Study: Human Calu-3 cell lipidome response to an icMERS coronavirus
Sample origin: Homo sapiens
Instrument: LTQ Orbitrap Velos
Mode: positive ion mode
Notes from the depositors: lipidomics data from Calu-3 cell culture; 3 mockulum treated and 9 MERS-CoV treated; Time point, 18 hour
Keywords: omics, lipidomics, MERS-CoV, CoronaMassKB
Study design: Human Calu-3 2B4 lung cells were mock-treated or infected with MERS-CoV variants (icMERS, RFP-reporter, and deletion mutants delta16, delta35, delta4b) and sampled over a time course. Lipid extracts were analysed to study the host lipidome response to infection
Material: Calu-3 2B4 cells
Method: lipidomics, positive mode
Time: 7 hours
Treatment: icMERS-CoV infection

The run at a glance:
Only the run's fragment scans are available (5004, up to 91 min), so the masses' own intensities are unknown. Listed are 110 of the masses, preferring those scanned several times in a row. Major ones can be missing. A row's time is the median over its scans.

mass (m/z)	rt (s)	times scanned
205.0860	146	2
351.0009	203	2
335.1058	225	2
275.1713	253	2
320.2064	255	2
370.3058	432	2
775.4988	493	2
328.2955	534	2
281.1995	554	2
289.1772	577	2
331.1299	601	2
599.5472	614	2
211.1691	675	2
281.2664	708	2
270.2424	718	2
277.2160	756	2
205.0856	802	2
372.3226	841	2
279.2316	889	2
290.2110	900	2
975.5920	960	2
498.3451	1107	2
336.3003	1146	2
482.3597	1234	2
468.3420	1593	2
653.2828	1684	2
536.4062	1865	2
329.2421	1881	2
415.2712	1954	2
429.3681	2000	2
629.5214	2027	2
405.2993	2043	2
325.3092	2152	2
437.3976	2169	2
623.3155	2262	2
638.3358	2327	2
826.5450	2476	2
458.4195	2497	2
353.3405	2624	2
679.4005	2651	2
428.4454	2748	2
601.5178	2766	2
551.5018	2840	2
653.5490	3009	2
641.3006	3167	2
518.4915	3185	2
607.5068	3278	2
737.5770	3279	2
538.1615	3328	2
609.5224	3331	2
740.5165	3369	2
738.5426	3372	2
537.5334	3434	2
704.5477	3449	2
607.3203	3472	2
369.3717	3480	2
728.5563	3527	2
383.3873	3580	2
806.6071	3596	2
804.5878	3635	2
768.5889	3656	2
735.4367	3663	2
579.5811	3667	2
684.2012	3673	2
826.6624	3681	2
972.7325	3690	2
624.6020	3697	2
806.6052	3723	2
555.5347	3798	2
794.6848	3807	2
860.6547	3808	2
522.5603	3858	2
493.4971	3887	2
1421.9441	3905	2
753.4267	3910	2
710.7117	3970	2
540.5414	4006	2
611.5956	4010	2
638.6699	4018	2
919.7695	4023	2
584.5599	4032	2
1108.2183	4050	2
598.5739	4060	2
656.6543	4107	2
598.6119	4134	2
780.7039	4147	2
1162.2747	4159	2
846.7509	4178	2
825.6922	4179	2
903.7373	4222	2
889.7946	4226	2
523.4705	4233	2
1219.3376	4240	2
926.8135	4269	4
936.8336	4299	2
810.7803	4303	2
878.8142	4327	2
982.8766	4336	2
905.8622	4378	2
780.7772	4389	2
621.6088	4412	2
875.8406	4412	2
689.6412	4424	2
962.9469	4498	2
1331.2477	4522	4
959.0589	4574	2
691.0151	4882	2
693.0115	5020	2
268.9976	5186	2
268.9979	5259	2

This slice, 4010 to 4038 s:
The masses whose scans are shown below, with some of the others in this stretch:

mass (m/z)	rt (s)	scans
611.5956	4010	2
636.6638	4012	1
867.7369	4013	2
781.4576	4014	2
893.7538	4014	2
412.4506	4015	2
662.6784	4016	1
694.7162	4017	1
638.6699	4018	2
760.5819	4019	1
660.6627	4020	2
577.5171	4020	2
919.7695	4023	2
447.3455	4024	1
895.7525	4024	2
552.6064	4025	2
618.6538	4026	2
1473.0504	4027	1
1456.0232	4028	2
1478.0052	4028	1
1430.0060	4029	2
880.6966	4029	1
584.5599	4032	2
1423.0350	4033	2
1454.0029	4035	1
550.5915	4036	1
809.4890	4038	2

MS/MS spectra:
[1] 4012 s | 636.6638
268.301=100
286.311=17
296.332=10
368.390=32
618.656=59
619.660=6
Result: Tentatively N-[(2S,3R)-3-hydroxyoctadecan-2-yl]tetracosanamide, CCCCCCCCCCCCCCCCCCCCCCCC(=O)NC(C)C(O)CCCCCCCCCCCCCCC or a related isomer (C42H85NO2, [M+H]+).
Fragment ions:
- 268.301 = C18H38N+
- 286.311 = C18H40NO+
- 296.332 = C20H42N+
- 368.390 = C24H50NO+
- 618.656 = C42H84NO+ (H2O lost)

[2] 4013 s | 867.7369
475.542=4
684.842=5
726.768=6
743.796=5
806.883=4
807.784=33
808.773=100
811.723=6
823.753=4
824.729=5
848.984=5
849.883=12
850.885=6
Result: Tentative composition C51H99N2O8+. This ion alone may not settle the call. Some main peaks are unassigned, so the spectrum may be mixed.

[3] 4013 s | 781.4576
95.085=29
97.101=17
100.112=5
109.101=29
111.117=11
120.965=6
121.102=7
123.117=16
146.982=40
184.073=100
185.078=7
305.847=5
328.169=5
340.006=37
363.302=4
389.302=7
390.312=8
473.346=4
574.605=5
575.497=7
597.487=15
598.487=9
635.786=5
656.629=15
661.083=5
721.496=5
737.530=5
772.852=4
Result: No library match. No formula scored well. Fragments with one fitting formula: 123.117 C9H15+, 121.102 C9H13+, 111.117 C8H15+, 109.101 C8H13+, 97.101 C7H13+, 95.085 C7H11+.

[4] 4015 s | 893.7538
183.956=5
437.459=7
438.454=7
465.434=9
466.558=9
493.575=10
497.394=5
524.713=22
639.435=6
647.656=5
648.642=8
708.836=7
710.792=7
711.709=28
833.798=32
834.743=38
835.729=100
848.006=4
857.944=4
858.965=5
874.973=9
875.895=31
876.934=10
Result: Tentative composition C53H101N2O8+. This ion alone may not settle the call.
Fragment ions:
- 497.394 = C28H53N2O5+
- 834.743 = C51H98N2O6+•
- 835.729 = C51H97NO7+•

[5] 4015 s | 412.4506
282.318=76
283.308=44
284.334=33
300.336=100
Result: Ion formula C27H58NO+; adduct and structure open. A better scan would help confirm this. Some main peaks are unassigned, so the spectrum may be mixed.

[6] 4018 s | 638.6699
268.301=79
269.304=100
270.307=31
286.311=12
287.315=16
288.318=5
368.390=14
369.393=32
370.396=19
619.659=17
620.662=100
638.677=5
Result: Tentative composition C42H86NO2+. The selected precursor is its M+2 isotope peak.

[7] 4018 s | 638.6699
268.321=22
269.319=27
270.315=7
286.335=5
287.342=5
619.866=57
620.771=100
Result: Likely inorganic or metal-containing ion. A better scan would help confirm this.

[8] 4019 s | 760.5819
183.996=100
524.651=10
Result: Tentative composition C42H83NO8P+. A better scan would help confirm this.

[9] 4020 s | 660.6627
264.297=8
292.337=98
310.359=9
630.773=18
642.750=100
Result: Ion formula C44H86NO2+; adduct and structure open. A better scan would help confirm this.

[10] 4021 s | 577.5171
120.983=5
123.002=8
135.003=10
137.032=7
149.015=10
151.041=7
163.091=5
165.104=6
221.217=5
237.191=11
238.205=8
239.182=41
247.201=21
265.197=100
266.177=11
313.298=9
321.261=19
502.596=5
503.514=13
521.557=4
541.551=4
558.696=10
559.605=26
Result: Tentative composition C37H69O4+. A better scan would help confirm this.

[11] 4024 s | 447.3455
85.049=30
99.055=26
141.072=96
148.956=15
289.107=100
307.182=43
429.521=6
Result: Tentative composition C28H47O4+. A better scan would help confirm this. Some main peaks are unassigned, so the spectrum may be mixed.

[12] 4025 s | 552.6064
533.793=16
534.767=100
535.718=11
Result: Likely inorganic or metal-containing ion.

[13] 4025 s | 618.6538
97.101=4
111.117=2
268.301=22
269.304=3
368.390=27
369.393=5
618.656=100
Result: Likely formula C42H83NO ([M+H]+, ion C42H84NO+).
Structure candidates for C42H83NO [M+H]+, most likely first:
- N-[(Z)-octadec-9-enyl]tetracosanamide, CCCCCCCCC=CCCCCCCCCNC(=O)CCCCCCCCCCCCCCCCCCCCCCC 0.50
- not listed 0.50
Fragment ions:
- 97.101 = C7H13+
- 111.117 = C8H15+
- 268.301 = C18H38N+
- 368.390 = C24H50NO+
- 618.656 = C42H84NO+ (precursor)

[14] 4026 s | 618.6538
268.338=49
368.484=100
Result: Ion formula C42H84NO+; adduct and structure open. A better scan would help confirm this.

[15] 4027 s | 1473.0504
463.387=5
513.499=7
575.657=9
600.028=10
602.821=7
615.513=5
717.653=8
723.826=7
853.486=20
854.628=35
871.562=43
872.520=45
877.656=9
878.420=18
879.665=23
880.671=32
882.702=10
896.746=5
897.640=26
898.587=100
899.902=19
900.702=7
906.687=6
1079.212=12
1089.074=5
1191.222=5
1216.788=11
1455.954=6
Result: Tentative composition C81H152NO17P2+. Some main peaks are unassigned, so the spectrum may be mixed.

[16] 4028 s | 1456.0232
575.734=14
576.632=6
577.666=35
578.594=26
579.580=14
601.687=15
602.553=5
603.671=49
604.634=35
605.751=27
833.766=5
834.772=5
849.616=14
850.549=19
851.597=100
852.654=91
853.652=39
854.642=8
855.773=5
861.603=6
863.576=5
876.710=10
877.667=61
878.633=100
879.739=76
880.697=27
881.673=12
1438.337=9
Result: Tentative composition C81H149O17P2+. This ion alone may not settle the call. Some main peaks are unassigned, so the spectrum may be mixed.

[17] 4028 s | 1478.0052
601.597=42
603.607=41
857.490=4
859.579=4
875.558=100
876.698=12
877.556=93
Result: Tentative composition C81H148NaO17P2+. A better scan would help confirm this. Some main peaks are unassigned, so the spectrum may be mixed.

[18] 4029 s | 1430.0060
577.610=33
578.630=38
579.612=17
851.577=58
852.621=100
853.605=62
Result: Tentative composition C79H147O17P2+. This ion alone may not settle the call. Some main peaks are unassigned, so the spectrum may be mixed.

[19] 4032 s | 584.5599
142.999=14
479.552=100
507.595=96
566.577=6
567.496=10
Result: Tentative composition C36H74NO4+. A better scan would help confirm this. Some main peaks are unassigned, so the spectrum may be mixed.

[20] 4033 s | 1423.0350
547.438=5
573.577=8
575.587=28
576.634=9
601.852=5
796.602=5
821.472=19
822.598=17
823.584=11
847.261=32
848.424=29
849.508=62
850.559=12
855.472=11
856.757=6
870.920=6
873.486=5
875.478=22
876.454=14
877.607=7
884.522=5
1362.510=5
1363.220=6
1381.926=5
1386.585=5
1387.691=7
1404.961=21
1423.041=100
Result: Tentative composition C77H150NO17P2+. Some main peaks are unassigned, so the spectrum may be mixed.

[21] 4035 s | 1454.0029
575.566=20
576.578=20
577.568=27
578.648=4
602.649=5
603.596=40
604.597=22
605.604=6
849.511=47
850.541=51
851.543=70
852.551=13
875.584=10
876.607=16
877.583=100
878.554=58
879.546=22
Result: Tentative composition C81H147O17P2+. This ion alone may not settle the call. Some main peaks are unassigned, so the spectrum may be mixed.

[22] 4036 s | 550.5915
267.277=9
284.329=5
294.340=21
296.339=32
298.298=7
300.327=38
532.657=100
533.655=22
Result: Ion formula C37H76NO+; adduct and structure open. A better scan would help confirm this.

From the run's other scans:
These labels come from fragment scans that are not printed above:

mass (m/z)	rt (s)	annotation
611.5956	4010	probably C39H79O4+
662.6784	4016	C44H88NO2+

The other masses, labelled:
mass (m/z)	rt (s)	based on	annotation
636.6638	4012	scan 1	tentatively N-[(2S,3R)-3-hydroxyoctadecan-2-yl]tetracosanamide or an isomer, C42H85NO2 [M+H]+
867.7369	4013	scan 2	tentatively C51H99N2O8+ (the spectrum may be mixed)
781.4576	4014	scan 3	unknown
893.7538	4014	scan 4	tentatively C53H101N2O8+
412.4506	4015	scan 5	probably C27H58NO+ (the spectrum may be mixed)
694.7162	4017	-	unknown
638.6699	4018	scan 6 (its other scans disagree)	perhaps an isotope peak of C42H86NO2+
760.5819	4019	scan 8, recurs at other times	tentatively C42H83NO8P+ (perhaps background, or a peak's tail)
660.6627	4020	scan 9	probably C44H86NO2+
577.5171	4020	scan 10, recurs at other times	tentatively C37H69O4+ (perhaps background, or a peak's tail)
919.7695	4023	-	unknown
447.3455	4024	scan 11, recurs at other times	tentatively C28H47O4+ (the spectrum may be mixed) (perhaps background, or a peak's tail)
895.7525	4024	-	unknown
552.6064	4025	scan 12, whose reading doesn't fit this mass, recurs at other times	unknown (perhaps background, or a peak's tail)
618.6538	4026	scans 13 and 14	probably C42H83NO [M+H]+
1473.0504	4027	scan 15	tentatively C81H152NO17P2+ (the spectrum may be mixed)
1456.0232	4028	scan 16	tentatively C81H149O17P2+ (the spectrum may be mixed)
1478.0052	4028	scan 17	tentatively C81H148NaO17P2+ (the spectrum may be mixed)
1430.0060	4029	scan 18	tentatively C79H147O17P2+ (the spectrum may be mixed)
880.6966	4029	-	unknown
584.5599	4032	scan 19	tentatively C36H74NO4+ (the spectrum may be mixed)
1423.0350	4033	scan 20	tentatively C77H150NO17P2+ (the spectrum may be mixed)
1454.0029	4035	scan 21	tentatively C81H147O17P2+ (the spectrum may be mixed)
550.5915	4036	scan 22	probably C37H76NO+
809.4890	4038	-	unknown